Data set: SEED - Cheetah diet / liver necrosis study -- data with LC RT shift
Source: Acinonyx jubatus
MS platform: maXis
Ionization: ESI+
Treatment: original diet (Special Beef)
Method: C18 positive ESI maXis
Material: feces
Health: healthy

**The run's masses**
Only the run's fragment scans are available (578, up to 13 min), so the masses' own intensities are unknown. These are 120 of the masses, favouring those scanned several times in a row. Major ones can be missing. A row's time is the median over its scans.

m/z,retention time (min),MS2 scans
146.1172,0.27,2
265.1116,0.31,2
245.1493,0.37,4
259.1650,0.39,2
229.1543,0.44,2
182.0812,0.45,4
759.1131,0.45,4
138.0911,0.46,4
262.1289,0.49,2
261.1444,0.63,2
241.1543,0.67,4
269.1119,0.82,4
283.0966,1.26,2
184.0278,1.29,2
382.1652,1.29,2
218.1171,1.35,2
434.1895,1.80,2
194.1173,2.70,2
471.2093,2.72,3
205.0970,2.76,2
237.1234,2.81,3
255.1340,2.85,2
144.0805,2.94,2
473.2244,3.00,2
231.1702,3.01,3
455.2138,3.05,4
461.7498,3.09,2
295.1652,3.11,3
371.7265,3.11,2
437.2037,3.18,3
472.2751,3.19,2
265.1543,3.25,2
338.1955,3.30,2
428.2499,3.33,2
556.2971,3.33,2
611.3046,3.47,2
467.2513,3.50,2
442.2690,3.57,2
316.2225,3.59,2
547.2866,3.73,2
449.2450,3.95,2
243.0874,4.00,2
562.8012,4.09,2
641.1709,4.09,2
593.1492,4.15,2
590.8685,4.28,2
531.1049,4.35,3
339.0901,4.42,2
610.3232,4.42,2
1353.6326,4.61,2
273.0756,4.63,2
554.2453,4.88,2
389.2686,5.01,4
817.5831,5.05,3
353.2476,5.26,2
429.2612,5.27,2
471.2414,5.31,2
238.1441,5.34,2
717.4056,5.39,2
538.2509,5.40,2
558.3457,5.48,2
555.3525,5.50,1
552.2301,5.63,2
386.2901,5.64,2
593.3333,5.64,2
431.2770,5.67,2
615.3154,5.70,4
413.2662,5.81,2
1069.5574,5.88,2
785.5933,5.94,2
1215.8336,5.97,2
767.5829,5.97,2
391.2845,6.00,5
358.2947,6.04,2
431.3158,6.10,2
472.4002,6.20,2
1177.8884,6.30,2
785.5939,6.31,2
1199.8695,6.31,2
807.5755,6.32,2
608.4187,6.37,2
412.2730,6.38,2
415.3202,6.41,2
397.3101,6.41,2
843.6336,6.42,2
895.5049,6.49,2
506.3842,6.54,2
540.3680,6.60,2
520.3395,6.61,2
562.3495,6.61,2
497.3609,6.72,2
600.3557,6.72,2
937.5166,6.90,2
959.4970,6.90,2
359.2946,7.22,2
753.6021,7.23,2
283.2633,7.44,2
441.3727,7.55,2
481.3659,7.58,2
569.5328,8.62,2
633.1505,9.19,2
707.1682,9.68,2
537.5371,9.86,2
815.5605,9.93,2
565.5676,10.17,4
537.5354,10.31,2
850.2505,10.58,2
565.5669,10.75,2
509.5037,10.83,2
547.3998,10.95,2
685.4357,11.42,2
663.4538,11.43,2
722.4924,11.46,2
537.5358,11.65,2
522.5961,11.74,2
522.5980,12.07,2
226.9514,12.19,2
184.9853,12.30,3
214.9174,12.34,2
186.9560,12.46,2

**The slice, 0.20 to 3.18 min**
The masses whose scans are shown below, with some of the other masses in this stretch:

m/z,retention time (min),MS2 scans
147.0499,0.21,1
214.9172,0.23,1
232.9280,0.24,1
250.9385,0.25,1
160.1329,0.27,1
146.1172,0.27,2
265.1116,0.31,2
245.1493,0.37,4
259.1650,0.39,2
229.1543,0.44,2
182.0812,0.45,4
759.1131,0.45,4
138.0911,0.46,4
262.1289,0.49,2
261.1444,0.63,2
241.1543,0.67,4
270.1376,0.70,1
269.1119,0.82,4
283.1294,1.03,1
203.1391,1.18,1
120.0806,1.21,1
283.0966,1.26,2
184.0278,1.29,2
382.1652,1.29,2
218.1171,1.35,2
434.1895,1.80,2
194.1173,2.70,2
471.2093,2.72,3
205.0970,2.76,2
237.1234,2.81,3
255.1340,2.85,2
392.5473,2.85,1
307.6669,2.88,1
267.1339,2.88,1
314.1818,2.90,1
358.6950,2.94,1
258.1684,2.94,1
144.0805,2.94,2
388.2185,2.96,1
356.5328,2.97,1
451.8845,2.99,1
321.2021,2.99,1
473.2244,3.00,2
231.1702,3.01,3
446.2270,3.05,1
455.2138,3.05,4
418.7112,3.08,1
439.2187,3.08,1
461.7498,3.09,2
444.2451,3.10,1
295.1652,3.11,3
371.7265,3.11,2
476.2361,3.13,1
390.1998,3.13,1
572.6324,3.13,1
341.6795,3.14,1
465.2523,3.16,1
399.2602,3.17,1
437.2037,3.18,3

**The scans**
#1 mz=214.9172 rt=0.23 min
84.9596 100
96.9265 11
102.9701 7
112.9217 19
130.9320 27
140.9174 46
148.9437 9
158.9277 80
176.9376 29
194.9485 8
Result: Reads as inorganic or metal-containing ion. Estimated probability 0.80.

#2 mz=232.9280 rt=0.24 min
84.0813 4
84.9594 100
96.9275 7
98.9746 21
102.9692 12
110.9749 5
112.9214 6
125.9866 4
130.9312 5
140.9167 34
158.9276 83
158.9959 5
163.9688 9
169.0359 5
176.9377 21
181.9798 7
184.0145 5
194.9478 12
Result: Reads as inorganic or metal-containing ion. Estimated probability 0.80.

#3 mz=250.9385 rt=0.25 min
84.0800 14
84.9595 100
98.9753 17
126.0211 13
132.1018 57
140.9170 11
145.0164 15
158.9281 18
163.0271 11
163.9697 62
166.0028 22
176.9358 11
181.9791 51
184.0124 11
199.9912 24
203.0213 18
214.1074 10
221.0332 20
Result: No annotation.

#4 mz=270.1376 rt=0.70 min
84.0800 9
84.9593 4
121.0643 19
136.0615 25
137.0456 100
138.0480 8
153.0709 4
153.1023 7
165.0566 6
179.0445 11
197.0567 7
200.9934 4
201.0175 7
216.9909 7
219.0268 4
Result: Low-mass fragments fit 153.1023 C8H13N2O+, 137.0456 C5H5N4O+, 136.0615 C5H6N5+, 84.0800 C5H10N+.

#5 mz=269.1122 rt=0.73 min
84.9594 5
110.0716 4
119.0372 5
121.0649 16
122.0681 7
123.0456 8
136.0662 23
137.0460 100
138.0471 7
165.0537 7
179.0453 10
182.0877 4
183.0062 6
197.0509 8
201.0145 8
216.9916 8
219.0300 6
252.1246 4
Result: Best ion formula, uncertain: C12H17N2O5+. This scan alone may not settle the call. Estimated probability 0.56.
Peak formulas, by exact mass: 179.0453: C8H7N2O3+ (loss of C4H10O2); 165.0537: C9H9O3+; 137.0460: C7H7NO2+•; 121.0649: C8H9O+
Possible structures for C12H16N2O5 [M+H]+ (probability): Tyrosyl-Serine, NC(Cc1ccc(O)cc1)C(=O)NC(CO)C(=O)O 0.09; Ser-Tyr, NC(CO)C(=O)NC(Cc1ccc(O)cc1)C(=O)O 0.09; other 0.82

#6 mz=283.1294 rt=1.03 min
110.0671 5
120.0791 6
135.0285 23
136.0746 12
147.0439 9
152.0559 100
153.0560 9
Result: Best ion formula, uncertain: C13H19N2O5+. The call may need more than this one scan. Estimated probability 0.65.
Peak formulas, by exact mass: 152.0559: C4H10NO5+; 147.0439: C9H7O2+; 136.0746: C8H10NO+; 135.0285: C4H7O5+

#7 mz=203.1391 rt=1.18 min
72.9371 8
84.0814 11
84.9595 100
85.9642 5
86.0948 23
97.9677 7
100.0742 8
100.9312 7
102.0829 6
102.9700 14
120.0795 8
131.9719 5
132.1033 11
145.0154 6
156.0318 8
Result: Best ion formula, uncertain: C9H19N2O3+. The call may need more than this one scan. Much of the strong signal is not assigned to this ion.

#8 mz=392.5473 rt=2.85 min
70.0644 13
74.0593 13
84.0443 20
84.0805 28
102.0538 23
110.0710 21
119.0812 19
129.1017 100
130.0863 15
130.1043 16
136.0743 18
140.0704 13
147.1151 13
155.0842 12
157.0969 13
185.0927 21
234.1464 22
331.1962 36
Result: Low-mass fragments fit 157.0969 C7H13N2O2+, 140.0704 C7H10NO2+, 130.0863 C6H12NO2+, 119.0812 C4H11N2O2+, 110.0710 C5H8N3+, 84.0805 C5H10N+, 84.0443 C4H6NO+, 74.0593 C3H8NO+, 70.0644 C4H8N+.

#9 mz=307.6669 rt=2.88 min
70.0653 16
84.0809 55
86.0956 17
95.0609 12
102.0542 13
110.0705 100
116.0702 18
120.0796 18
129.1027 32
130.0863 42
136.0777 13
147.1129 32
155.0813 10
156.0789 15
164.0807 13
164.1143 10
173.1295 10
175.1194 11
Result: Low-mass fragments fit 102.0542 C4H8NO2+, 95.0609 C5H7N2+, 86.0956 C5H12N+, 84.0809 C5H10N+, 70.0653 C4H8N+.

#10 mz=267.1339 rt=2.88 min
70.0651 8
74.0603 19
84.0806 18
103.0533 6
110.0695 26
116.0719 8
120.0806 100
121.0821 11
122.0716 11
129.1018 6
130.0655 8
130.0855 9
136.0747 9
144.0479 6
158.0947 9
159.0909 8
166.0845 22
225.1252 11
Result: [M+H]+ of C13H18N2O4; a weak lead is H-Thr-Phe-OH, CC(O)C(N)C(=O)NC(Cc1ccccc1)C(=O)O or something close to it. Estimated probability 0.57. Likely class: Carboxylic acids and derivatives.
Peak formulas, by exact mass: 159.0909: C10H11N2+; 136.0747: C8H10NO+; 130.0855: C6H12NO2+; 130.0655: C9H8N+; 129.1018: C6H13N2O+; 122.0716: C8H10O+•; 120.0806: C8H10N+; 103.0533: C8H7+; 84.0806: C5H10N+; 74.0603: C3H8NO+; 70.0651: C4H8N+
Possible structures for C13H18N2O4 [M+H]+ (probability): H-Thr-Phe-OH, CC(O)C(N)C(=O)NC(Cc1ccccc1)C(=O)O 0.21; other 0.79

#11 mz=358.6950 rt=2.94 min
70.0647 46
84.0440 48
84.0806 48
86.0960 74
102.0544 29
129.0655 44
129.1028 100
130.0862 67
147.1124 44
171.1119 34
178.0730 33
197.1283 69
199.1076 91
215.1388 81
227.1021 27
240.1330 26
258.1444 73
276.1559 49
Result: Low-mass fragments fit 147.1124 C6H15N2O2+, 130.0862 C6H12NO2+, 129.1028 C6H13N2O+, 129.0655 C5H9N2O2+, 102.0544 C4H8NO2+, 86.0960 C5H12N+, 84.0806 C5H10N+, 84.0440 C4H6NO+, 70.0647 C4H8N+.

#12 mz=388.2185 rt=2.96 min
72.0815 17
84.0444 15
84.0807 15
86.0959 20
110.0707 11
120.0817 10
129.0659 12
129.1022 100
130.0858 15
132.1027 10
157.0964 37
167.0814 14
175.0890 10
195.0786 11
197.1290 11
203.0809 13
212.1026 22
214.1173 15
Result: C16H30N5O6+; most likely C16H29N5O6 as [M+H]+. No structure assigned. This scan alone may not settle the call. Estimated probability 0.84.
Peak formulas, by exact mass: 214.1173: C9H16N3O3+; 212.1026: C9H14N3O3+; 203.0809: C11H11N2O2+; 197.1290: C10H17N2O2+; 195.0786: C12H9N3+•; 167.0814: C8H11N2O2+; 157.0964: C7H13N2O2+; 130.0858: C6H12NO2+; 129.1022: C6H13N2O+; 129.0659: C5H9N2O2+; 110.0707: C5H8N3+; 86.0959: C5H12N+; 84.0807: C5H10N+; 84.0444: C4H6NO+; 72.0815: C4H10N+

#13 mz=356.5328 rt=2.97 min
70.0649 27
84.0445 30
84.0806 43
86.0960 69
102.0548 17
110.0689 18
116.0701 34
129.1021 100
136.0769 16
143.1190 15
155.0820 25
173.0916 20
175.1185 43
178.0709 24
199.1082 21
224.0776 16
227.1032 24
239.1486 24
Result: Low-mass fragments fit 129.1021 C6H13N2O+, 116.0701 C5H10NO2+, 102.0548 C4H8NO2+, 86.0960 C5H12N+, 84.0806 C5H10N+, 84.0445 C4H6NO+, 70.0649 C4H8N+.

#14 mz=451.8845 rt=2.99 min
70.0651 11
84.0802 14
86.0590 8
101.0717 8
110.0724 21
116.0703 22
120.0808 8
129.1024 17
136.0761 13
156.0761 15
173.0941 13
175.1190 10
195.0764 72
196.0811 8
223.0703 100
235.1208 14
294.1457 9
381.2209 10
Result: Low-mass fragments fit 156.0761 C6H10N3O2+, 136.0761 C8H10NO+, 129.1024 C6H13N2O+, 120.0808 C8H10N+, 116.0703 C5H10NO2+, 84.0802 C5H10N+, 70.0651 C4H8N+.

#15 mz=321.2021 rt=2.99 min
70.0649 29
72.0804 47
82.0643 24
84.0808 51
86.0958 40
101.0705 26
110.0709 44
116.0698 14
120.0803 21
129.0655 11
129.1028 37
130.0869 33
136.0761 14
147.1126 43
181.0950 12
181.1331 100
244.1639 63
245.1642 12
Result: Low-mass fragments fit 147.1126 C6H15N2O2+, 129.0655 C5H9N2O2+, 120.0803 C8H10N+, 116.0698 C5H10NO2+, 110.0709 C5H8N3+, 101.0705 C4H9N2O+, 86.0958 C5H12N+, 84.0808 C5H10N+, 82.0643 C5H8N+, 72.0804 C4H10N+, 70.0649 C4H8N+.

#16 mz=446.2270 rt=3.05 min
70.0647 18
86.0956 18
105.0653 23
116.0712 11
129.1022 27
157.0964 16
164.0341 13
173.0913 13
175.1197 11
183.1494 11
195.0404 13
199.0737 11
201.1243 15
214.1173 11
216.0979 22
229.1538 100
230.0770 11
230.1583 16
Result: Low-mass fragments fit 173.0913 C7H13N2O3+, 129.1022 C6H13N2O+, 105.0653 C3H9N2O2+, 86.0956 C5H12N+, 70.0647 C4H8N+.

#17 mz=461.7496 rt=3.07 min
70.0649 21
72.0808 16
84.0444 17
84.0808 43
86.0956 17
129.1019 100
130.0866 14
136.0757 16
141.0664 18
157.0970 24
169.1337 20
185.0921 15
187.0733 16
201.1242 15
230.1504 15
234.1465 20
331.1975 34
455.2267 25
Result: Low-mass fragments fit 169.1337 C9H17N2O+, 157.0970 C7H13N2O2+, 136.0757 C8H10NO+, 130.0866 C6H12NO2+, 129.1019 C6H13N2O+, 86.0956 C5H12N+, 84.0808 C5H10N+, 84.0444 C4H6NO+, 72.0808 C4H10N+, 70.0649 C4H8N+.

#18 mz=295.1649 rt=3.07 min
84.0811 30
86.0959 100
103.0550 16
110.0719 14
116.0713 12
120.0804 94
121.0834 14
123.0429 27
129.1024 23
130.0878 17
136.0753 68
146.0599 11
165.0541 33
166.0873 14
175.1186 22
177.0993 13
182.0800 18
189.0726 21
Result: C15H23N2O4+; most likely C15H22N2O4 as [M+H]+. No structure assigned. Estimated probability 0.85. Likely class: Carboxylic acids and derivatives. This scan alone may not settle the call.
Peak formulas, by exact mass: 182.0800: C9H12NO3+; 165.0541: C9H9O3+; 146.0599: C9H8NO+; 136.0753: C8H10NO+; 129.1024: C6H13N2O+; 123.0429: C7H7O2+; 120.0804: C8H10N+; 116.0713: C5H10NO2+; 103.0550: C8H7+; 86.0959: C5H12N+; 84.0811: C5H10N+

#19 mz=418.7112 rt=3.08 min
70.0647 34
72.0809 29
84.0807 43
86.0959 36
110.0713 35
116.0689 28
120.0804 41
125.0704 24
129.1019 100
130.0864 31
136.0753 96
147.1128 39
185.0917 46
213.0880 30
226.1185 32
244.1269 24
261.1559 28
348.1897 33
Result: Low-mass fragments fit 147.1128 C6H15N2O2+, 136.0753 C8H10NO+, 130.0864 C6H12NO2+, 129.1019 C6H13N2O+, 120.0804 C8H10N+, 86.0959 C5H12N+, 84.0807 C5H10N+, 72.0809 C4H10N+, 70.0647 C4H8N+.

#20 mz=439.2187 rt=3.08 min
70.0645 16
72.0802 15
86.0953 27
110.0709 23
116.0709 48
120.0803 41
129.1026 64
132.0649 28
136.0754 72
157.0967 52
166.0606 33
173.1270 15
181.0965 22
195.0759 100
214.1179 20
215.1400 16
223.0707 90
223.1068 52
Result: C20H31N4O7+; most likely C20H30N4O7 as [M+H]+. No structure assigned. Estimated probability 0.91. Likely class: Polypeptides. This scan alone may not settle the call.
Peak formulas, by exact mass: 223.1068: C11H15N2O3+; 223.0707: C10H11N2O4+; 214.1179: C9H16N3O3+; 195.0759: C9H11N2O3+; 181.0965: C9H13N2O2+; 166.0606: C7H8N3O2+; 157.0967: C7H13N2O2+; 136.0754: C8H10NO+; 132.0649: C5H10NO3+; 129.1026: C6H13N2O+; 120.0803: C8H10N+; 116.0709: C5H10NO2+; 110.0709: C5H8N3+; 86.0953: C5H12N+; 72.0802: C4H10N+; 70.0645: C4H8N+
Possible structures for C20H30N4O7 [M+H]+ (probability): CC(C)CC(N)C(=O)NC(CO)C(=O)NC(Cc1ccc(O)cc1)C(=O)NCC(=O)O (in silico) 0.10; CCC(C)C(N)C(=O)NC(CO)C(=O)NC(Cc1ccc(O)cc1)C(=O)NCC(=O)O (in silico) 0.05; other 0.85

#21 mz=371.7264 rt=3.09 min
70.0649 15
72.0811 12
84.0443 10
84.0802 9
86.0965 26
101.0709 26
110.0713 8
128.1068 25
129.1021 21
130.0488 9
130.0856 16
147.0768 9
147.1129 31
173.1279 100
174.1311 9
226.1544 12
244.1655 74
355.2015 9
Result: Low-mass fragments fit 147.1129 C6H15N2O2+, 129.1021 C6H13N2O+, 128.1068 C7H14NO+, 101.0709 C4H9N2O+, 86.0965 C5H12N+, 84.0802 C5H10N+, 84.0443 C4H6NO+, 72.0811 C4H10N+, 70.0649 C4H8N+.

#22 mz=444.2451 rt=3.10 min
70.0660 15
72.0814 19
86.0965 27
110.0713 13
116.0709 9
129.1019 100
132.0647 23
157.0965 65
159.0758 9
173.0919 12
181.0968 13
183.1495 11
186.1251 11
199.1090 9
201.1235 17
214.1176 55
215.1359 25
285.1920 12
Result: C19H34N5O7+; most likely C19H33N5O7 as [M+H]+. No structure assigned. Estimated probability 0.89. Likely class: Carboxylic acids and derivatives.
Peak formulas, by exact mass: 285.1920: C13H25N4O3+; 214.1176: C9H16N3O3+; 201.1235: C9H17N2O3+; 183.1495: C10H19N2O+; 181.0968: C9H13N2O2+; 173.0919: C7H13N2O3+; 159.0758: C6H11N2O3+; 157.0965: C7H13N2O2+; 132.0647: C5H10NO3+; 129.1019: C6H13N2O+; 116.0709: C5H10NO2+; 110.0713: C5H8N3+; 86.0965: C5H12N+; 72.0814: C4H10N+; 70.0660: C4H8N+
Possible structures for C19H33N5O7 [M+H]+ (probability): CC(C)C(NC(=O)CN)C(=O)NCC(=O)NC(C(=O)N1CC(O)CC1C(=O)O)C(C)C (in silico) 0.18; other 0.82

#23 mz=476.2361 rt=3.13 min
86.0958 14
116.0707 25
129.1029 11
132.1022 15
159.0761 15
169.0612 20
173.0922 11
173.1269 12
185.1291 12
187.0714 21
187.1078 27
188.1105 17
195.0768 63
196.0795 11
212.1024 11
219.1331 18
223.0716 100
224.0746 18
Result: C19H34N5O9+; most likely C19H33N5O9 as [M+H]+. No structure assigned. This scan alone may not settle the call. Estimated probability 0.85.
Peak formulas, by exact mass: 223.0716: C10H11N2O4+; 219.1331: C9H19N2O4+; 212.1024: C9H14N3O3+; 195.0768: C9H11N2O3+; 187.1078: C8H15N2O3+; 187.0714: C7H11N2O4+; 185.1291: C9H17N2O2+; 173.0922: C7H13N2O3+; 169.0612: C7H9N2O3+; 159.0761: C6H11N2O3+; 132.1022: C6H14NO2+; 129.1029: C6H13N2O+; 116.0707: C5H10NO2+; 86.0958: C5H12N+

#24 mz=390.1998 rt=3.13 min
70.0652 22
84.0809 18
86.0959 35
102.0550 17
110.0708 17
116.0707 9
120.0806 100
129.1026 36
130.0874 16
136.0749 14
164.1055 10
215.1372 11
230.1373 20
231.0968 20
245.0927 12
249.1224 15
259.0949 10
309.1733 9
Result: Best ion formula, uncertain: C18H29N3NaO5+. This ion alone may not settle the call. Estimated probability 0.57.
Peak formulas, by exact mass: 259.0949: C15H15O4+; 249.1224: C13H17N2O3+; 231.0968: C9H15N2O5+; 230.1373: C11H20NO4+; 215.1372: C8H20N2NaO3+; 136.0749: C8H10NO+; 129.1026: C6H13N2O+; 120.0806: C8H10N+; 116.0707: C5H10NO2+; 110.0708: C5H8N3+; 102.0550: C4H8NO2+; 86.0959: C5H12N+; 84.0809: C5H10N+; 70.0652: C4H8N+

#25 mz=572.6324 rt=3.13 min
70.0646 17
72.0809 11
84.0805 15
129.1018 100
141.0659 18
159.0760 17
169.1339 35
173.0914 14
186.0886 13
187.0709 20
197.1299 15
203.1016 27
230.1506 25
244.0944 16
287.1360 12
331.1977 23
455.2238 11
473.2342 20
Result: Low-mass fragments fit 173.0914 C7H13N2O3+, 169.1339 C9H17N2O+, 159.0760 C6H11N2O3+, 141.0659 C6H9N2O2+, 84.0805 C5H10N+, 72.0809 C4H10N+, 70.0646 C4H8N+.

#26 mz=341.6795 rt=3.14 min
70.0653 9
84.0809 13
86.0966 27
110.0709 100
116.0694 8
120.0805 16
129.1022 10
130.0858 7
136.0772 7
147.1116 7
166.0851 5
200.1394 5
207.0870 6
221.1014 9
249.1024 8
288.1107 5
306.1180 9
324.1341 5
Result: Low-mass fragments fit 129.1022 C6H13N2O+, 120.0805 C8H10N+, 110.0709 C5H8N3+, 86.0966 C5H12N+, 84.0809 C5H10N+, 70.0653 C4H8N+.

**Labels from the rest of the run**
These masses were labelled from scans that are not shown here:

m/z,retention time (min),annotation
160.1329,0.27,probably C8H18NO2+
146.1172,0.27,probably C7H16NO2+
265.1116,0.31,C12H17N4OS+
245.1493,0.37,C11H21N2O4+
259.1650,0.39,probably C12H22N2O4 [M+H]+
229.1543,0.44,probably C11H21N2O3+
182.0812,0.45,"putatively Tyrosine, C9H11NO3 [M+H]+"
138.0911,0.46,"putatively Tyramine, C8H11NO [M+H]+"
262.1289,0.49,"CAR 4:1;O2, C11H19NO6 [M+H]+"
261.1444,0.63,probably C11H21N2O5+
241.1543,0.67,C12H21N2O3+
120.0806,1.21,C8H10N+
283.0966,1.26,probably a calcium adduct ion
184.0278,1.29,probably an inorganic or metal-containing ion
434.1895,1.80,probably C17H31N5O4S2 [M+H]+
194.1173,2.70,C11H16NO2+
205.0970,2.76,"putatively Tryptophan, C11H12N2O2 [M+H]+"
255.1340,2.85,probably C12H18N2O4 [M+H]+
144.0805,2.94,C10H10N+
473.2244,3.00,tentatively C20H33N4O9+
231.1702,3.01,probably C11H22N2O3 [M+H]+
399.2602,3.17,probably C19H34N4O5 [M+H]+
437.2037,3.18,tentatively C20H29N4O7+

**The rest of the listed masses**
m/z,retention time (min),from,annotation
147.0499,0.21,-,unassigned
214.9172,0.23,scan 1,probably an inorganic or metal-containing ion
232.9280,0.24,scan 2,probably an inorganic or metal-containing ion
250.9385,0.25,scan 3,unassigned
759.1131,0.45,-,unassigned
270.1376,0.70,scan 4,unassigned
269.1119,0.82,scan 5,tentatively C12H17N2O5+
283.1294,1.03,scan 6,tentatively C13H19N2O5+
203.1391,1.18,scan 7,tentatively C9H19N2O3+ (the spectrum may be mixed)
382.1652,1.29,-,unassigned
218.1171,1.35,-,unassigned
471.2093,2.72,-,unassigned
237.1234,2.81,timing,probably [M+H-H2O]+ of the molecule that gives 255.1340 (C12H18N2O4)
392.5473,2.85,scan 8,unassigned
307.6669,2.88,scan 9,unassigned
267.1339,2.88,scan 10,"tentatively H-Thr-Phe-OH or an isomer, C13H18N2O4 [M+H]+"
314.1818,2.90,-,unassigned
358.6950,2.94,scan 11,unassigned
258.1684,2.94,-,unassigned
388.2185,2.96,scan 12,probably C16H29N5O6 [M+H]+
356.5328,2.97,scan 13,unassigned
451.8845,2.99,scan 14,unassigned
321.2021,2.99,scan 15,unassigned
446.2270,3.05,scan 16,unassigned
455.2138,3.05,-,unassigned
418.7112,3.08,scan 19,unassigned
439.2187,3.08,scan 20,probably C20H30N4O7 [M+H]+
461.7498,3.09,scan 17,unassigned
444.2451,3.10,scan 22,probably C19H33N5O7 [M+H]+
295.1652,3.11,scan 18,probably C15H22N2O4 [M+H]+
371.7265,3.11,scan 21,unassigned
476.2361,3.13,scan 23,probably C19H33N5O9 [M+H]+
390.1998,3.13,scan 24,tentatively C18H29N3NaO5+
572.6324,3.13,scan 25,unassigned
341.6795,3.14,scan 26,unassigned
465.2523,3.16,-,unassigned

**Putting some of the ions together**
- At 2.85 min, 2 masses probably come from one molecule, C12H18N2O4: 255.1340 [M+H]+ and 237.1234 [M+H-H2O]+.